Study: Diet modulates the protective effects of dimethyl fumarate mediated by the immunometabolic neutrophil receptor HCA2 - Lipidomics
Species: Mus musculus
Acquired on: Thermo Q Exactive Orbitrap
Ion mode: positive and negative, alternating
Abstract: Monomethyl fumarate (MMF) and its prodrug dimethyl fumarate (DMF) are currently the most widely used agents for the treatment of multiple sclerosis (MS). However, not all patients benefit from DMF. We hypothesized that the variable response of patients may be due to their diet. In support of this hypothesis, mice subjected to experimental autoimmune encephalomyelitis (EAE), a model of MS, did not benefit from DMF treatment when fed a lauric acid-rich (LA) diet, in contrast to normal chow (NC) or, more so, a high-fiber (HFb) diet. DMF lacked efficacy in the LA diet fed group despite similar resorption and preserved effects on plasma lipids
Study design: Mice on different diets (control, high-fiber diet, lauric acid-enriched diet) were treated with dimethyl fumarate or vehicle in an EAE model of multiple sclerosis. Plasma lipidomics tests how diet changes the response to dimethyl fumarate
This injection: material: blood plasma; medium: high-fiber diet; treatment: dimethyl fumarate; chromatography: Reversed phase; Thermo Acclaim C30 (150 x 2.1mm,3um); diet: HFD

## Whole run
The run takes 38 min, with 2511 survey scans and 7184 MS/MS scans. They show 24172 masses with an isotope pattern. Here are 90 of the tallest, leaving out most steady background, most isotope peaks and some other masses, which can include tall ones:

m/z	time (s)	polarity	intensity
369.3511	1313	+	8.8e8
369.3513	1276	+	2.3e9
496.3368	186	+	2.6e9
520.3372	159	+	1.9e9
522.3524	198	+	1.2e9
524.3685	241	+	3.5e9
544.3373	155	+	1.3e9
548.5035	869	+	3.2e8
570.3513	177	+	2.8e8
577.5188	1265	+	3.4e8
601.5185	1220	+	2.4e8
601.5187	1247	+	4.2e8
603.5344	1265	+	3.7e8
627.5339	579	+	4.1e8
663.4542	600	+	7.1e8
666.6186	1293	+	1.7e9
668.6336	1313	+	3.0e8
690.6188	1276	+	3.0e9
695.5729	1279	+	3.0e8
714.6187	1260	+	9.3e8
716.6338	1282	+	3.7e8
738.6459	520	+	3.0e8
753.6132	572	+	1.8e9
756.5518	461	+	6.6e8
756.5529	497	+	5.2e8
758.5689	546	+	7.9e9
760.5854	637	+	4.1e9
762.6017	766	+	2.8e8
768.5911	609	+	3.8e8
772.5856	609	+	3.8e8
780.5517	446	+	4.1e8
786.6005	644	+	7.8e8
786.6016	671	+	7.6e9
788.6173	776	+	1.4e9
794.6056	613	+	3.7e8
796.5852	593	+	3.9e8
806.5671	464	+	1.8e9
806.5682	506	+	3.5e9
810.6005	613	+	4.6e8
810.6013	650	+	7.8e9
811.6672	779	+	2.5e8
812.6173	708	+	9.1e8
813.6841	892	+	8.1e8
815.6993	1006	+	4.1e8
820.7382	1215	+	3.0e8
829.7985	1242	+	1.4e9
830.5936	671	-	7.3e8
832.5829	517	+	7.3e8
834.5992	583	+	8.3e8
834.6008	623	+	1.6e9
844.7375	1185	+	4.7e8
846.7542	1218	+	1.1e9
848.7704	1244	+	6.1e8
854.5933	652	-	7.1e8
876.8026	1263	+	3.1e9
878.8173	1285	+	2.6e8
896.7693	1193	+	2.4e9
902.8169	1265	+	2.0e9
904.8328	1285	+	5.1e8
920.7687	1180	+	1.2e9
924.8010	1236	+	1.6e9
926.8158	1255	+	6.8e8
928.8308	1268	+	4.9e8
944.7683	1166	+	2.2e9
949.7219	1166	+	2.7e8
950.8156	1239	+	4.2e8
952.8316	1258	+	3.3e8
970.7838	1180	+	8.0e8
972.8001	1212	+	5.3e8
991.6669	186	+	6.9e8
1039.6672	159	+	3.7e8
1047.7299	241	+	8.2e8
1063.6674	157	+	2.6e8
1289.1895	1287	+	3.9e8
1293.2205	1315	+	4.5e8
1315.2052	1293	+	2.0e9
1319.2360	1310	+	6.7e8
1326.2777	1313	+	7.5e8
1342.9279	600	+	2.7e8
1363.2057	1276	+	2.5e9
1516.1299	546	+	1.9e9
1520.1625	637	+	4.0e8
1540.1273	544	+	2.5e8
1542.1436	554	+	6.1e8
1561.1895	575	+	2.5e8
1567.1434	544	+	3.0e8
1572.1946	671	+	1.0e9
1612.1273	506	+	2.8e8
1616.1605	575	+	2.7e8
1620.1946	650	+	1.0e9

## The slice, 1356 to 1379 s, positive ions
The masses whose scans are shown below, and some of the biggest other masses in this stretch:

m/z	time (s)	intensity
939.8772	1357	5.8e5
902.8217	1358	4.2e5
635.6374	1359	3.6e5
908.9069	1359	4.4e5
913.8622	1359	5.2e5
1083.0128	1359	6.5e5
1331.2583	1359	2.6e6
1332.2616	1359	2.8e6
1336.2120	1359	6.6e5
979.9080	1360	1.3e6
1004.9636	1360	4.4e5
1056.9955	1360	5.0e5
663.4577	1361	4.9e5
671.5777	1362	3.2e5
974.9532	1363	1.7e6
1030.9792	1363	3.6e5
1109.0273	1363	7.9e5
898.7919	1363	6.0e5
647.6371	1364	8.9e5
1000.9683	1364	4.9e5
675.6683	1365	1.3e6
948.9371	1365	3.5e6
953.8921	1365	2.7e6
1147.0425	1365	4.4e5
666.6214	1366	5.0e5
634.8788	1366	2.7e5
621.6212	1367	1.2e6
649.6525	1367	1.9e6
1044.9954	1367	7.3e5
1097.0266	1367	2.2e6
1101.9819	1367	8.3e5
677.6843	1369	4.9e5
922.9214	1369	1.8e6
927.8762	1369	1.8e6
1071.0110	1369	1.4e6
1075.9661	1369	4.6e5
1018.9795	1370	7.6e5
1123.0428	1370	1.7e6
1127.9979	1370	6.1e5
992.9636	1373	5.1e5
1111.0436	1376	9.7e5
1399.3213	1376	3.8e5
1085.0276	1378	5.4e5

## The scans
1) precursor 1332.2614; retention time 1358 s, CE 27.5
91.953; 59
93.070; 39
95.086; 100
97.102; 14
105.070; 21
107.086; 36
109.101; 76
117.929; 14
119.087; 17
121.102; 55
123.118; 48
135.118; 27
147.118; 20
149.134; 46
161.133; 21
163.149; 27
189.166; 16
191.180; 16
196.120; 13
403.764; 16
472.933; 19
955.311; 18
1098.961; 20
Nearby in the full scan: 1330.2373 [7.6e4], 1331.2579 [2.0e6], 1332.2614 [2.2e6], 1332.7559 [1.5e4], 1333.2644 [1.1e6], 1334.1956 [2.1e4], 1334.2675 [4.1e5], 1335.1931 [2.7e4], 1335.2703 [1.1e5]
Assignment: By mass alone: 163.149 C12H19+, 161.133 C12H17+, 149.134 C11H17+, 147.118 C11H15+, 135.118 C10H15+, 123.118 C9H15+, 121.102 C9H13+, 119.087 C9H11+, 109.101 C8H13+, 107.086 C8H11+, 105.070 C8H9+, 97.102 C7H13+, 95.086 C7H11+, 93.070 C7H9+.

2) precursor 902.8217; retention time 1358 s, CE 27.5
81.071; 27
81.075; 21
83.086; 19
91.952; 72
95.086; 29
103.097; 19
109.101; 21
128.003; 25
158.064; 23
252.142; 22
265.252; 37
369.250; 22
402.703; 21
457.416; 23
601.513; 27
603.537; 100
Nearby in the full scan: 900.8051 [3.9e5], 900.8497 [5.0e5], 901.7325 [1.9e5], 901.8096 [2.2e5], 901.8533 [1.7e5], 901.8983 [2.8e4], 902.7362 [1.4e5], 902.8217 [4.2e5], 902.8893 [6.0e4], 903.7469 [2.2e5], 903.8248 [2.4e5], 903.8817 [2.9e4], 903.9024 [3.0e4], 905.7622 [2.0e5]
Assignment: Ion formula probably C57H108NO6+. Confidence 0.71.
Fragment ions: 81.071 = C6H9+; 83.086 = C6H11+; 95.086 = C7H11+; 109.101 = C8H13+; 265.252 = C18H33O+; 369.250 = C20H35NO5+•; 603.537 = C39H71O4+

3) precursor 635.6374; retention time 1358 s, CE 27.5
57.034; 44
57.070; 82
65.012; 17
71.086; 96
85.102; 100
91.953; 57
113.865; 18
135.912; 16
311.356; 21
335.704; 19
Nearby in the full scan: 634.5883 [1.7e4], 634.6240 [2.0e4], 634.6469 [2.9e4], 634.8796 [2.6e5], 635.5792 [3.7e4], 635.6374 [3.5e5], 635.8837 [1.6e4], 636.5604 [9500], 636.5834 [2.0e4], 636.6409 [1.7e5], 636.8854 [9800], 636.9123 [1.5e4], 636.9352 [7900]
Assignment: By mass alone: 85.102 C6H13+, 71.086 C5H11+, 57.070 C4H9+, 57.034 C3H5O+. Tentative formulas, best first: C42H83O3+, score 0.22.

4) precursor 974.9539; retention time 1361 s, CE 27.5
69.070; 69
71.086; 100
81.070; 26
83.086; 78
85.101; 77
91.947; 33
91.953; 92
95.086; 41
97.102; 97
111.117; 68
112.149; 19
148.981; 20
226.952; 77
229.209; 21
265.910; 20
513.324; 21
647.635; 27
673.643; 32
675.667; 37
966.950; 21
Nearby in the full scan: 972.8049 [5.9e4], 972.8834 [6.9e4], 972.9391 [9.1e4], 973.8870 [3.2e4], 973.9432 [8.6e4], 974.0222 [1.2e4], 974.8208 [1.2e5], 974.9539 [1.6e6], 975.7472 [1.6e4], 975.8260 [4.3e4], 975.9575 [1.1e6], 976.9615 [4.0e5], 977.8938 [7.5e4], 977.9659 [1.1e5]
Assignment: By mass alone: 111.117 C8H15+, 97.102 C7H13+, 95.086 C7H11+, 85.101 C6H13+, 83.086 C6H11+, 81.070 C6H9+, 71.086 C5H11+, 69.070 C5H9+.

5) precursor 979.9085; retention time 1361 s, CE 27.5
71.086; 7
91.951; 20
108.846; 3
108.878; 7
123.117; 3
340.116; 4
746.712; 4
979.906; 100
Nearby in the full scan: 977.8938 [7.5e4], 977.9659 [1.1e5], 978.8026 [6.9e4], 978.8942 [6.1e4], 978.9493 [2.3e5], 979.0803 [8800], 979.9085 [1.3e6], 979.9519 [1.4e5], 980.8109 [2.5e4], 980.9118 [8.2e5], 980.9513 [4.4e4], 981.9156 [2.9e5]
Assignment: By mass alone: 123.117 C9H15+, 71.086 C5H11+.

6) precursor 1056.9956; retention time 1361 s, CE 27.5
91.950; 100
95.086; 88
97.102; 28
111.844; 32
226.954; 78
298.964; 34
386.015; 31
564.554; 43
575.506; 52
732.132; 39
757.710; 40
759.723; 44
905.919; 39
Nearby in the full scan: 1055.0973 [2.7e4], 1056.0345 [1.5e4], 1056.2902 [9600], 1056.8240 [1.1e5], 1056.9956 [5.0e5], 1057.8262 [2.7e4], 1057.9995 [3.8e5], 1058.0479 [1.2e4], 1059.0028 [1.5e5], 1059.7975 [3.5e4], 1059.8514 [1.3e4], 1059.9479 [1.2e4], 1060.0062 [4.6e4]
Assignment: Ion formula probably C68H130NO6+. This scan alone may not settle the call. Some main peaks are unassigned, so the spectrum may be mixed.

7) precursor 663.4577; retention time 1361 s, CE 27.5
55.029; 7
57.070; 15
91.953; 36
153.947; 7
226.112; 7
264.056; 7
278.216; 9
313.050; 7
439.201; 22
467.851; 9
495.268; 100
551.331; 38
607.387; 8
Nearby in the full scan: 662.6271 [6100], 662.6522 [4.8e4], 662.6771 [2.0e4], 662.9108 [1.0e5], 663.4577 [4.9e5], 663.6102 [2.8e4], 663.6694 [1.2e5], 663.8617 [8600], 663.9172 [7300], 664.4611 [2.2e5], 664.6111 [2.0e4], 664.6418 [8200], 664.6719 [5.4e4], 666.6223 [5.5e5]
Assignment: [M+H]+ of C42H63O4P, probably Tris(2,4-di-tert-butylphenyl)phosphate, CC(C)(C)c1ccc(OP(=O)(Oc2ccc(C(C)(C)C)cc2C(C)(C)C)Oc2ccc(C(C)(C)C)cc2C(C)(C)C)c(C(C)(C)C)c1. Confidence 0.74.
Fragment ions: 57.070 = C4H9+ (piece *C(C)(C)C); 439.201 = C26H32O4P+; 495.268 = C30H40O4P+ loss of C12H24; 551.331 = C34H48O4P+ loss of C8H16
Ranked candidates for C42H63O4P [M+H]+: Tris(2,4-di-tert-butylphenyl)phosphate, CC(C)(C)c1ccc(OP(=O)(Oc2ccc(C(C)(C)C)cc2C(C)(C)C)Oc2ccc(C(C)(C)C)cc2C(C)(C)C)c(C(C)(C)C)c1: 0.74; tris(3,5-ditert-butylphenyl) phosphate, CC(C)(C)c1cc(OP(=O)(Oc2cc(C(C)(C)C)cc(C(C)(C)C)c2)Oc2cc(C(C)(C)C)cc(C(C)(C)C)c2)cc(C(C)(C)C)c1: 0.04; something else: 0.22

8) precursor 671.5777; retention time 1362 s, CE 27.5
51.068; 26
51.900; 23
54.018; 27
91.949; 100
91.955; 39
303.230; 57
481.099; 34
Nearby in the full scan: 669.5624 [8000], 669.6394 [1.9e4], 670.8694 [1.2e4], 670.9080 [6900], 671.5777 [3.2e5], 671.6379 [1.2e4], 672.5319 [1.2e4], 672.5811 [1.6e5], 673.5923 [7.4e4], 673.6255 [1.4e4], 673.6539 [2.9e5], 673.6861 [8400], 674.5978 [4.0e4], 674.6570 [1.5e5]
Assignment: Reads as inorganic or metal-containing ion. Confidence 0.80.

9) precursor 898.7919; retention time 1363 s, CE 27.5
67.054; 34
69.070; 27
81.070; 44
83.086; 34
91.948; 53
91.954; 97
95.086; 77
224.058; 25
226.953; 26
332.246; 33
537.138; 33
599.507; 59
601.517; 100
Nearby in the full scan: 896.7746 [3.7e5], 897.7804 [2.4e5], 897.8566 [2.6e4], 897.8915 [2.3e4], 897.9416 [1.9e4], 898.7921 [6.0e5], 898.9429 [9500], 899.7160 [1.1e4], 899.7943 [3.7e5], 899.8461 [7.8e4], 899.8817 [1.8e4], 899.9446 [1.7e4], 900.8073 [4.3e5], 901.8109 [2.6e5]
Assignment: Ion formula C57H104NO6+; adduct and structure open. Confidence 0.90. Likely class: Glycerolipids. This scan alone may not settle the call.
Fragment ions: 67.054 = C5H7+; 69.070 = C5H9+; 81.070 = C6H9+; 83.086 = C6H11+; 95.086 = C7H11+; 332.246 = C17H34NO5+; 599.507 = C39H67O4+; 601.517 = C39H69O4+

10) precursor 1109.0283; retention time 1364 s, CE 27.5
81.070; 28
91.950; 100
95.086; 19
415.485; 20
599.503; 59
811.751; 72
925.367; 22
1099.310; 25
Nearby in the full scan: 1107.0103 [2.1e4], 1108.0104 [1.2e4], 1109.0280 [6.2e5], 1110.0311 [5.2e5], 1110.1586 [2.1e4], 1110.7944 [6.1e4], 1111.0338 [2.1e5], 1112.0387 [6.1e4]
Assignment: By mass alone: 95.086 C7H11+, 81.070 C6H9+.

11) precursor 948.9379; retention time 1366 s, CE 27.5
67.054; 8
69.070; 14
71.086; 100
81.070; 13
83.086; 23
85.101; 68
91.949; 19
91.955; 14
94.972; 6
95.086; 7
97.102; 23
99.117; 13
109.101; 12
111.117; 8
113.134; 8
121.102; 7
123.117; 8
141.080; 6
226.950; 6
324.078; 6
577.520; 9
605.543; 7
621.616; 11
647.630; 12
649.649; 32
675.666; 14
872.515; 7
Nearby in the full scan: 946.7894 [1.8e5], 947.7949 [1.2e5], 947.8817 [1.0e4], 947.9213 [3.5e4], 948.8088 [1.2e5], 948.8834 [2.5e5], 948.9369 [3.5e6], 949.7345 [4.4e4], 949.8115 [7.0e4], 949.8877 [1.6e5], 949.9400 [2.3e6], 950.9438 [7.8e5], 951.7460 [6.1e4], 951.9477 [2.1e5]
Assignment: Ion formula probably C61H122NO5+. Confidence 0.58.
Fragment ions: 67.054 = C5H7+; 69.070 = C5H9+; 71.086 = C5H11+; 81.070 = C6H9+; 83.086 = C6H11+; 85.101 = C6H13+; 95.086 = C7H11+; 97.102 = C7H13+; 99.117 = C7H15+; 109.101 = C8H13+; 111.117 = C8H15+; 113.134 = C8H17+; 121.102 = C9H13+; 123.117 = C9H15+; 621.616 = C41H81O3+; 649.649 = C43H85O3+; 675.666 = C45H87O3+

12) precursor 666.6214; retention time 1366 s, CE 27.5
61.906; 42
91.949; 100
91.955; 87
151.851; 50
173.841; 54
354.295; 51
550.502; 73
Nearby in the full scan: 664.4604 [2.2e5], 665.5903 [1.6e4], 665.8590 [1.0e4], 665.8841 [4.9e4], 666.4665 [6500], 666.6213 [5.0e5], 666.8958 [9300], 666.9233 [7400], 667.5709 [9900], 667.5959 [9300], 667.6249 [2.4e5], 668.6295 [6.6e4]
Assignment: Reads as inorganic or metal-containing ion. Confidence 0.65.

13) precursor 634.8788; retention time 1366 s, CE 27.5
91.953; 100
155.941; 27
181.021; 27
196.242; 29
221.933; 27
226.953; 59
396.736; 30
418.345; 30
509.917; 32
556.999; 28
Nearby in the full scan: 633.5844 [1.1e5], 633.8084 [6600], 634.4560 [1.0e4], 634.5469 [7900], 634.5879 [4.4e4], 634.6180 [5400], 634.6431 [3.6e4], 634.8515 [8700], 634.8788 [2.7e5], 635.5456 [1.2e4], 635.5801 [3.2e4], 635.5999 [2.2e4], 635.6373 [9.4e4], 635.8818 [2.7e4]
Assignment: Reads as salt cluster ion. Confidence 0.65.

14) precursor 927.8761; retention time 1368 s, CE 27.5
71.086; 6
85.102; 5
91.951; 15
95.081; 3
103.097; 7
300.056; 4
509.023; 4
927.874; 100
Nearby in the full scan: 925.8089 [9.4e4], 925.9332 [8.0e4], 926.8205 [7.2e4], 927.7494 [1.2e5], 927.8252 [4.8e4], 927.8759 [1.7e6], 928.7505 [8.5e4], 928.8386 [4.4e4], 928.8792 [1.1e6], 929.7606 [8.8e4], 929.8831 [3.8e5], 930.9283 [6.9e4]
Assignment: By mass alone: 103.097 C3H11N4+, 85.102 C6H13+, 71.086 C5H11+.

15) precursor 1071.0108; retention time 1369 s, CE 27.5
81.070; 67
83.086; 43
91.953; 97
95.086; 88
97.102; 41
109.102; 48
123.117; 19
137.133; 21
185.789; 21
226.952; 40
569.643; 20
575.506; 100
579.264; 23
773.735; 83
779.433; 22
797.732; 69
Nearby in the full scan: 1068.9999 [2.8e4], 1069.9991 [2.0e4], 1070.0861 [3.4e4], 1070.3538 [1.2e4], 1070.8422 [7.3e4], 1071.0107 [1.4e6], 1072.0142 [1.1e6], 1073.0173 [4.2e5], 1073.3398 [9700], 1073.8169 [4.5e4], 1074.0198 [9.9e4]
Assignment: By mass alone: 137.133 C10H17+, 123.117 C9H15+, 109.102 C8H13+, 97.102 C7H13+, 95.086 C7H11+, 83.086 C6H11+, 81.070 C6H9+.

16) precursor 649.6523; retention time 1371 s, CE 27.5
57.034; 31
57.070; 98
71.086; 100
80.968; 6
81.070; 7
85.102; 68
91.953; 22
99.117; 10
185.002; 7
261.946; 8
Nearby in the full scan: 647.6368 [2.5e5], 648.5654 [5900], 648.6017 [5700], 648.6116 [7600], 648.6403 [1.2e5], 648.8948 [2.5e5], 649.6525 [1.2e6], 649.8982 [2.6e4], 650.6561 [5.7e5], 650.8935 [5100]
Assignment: By mass alone: 99.117 C7H15+, 85.102 C6H13+, 81.070 C6H9+, 71.086 C5H11+, 57.070 C4H9+, 57.034 C3H5O+. Tentative formulas, best first: C43H85O3+, score 0.48.

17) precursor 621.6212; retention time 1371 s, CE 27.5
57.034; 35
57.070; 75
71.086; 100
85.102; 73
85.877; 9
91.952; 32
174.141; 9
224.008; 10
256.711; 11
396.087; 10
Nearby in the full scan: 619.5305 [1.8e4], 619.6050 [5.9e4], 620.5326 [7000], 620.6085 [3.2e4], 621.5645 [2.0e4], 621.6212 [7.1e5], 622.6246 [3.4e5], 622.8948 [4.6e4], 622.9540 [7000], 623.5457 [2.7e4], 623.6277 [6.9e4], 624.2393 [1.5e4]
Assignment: By mass alone: 85.102 C6H13+, 71.086 C5H11+, 57.070 C4H9+, 57.034 C3H5O+. Tentative formulas, best first: C41H81O3+, score 0.26.

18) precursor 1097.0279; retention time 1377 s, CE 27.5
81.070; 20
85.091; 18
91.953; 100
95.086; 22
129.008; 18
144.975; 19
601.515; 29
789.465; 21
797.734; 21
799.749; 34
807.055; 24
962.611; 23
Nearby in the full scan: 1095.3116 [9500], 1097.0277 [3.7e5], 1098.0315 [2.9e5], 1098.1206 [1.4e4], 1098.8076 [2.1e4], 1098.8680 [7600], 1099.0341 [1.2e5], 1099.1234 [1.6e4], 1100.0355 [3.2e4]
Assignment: Ion formula probably C71H134NO6+. This scan alone may not settle the call. Some main peaks are unassigned, so the spectrum may be mixed.

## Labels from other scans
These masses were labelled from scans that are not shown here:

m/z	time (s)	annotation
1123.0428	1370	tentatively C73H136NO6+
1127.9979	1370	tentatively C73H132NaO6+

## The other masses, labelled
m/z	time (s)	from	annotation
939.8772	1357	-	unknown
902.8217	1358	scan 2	tentatively C57H108NO6+
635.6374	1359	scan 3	unknown
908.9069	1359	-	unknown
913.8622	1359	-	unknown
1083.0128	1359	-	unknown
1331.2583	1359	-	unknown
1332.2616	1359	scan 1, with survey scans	probably an isotope peak of 1331.2583
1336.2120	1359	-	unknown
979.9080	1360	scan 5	unknown
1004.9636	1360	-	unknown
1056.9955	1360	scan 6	tentatively C68H130NO6+ (the spectrum may be mixed)
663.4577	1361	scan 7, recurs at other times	likely Tris(2,4-di-tert-butylphenyl)phosphate, C42H63O4P [M+H]+, usually a lab contaminant (perhaps background, or a peak's tail)
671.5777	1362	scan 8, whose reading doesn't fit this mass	unknown
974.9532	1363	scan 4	unknown
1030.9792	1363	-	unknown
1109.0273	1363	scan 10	unknown
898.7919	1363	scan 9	probably C57H104NO6+
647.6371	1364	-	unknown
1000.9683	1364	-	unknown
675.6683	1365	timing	probably an in-source fragment of the molecule that gives 948.9371 (tentatively C61H122NO5+)
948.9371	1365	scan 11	tentatively C61H122NO5+
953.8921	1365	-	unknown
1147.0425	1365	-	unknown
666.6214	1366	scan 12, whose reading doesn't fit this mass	unknown
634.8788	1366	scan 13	probably a salt cluster ion
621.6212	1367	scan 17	unknown
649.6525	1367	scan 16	unknown
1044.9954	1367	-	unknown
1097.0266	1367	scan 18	tentatively C71H134NO6+ (the spectrum may be mixed)
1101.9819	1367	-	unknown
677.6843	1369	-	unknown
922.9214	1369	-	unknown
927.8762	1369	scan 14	unknown
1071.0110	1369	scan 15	unknown
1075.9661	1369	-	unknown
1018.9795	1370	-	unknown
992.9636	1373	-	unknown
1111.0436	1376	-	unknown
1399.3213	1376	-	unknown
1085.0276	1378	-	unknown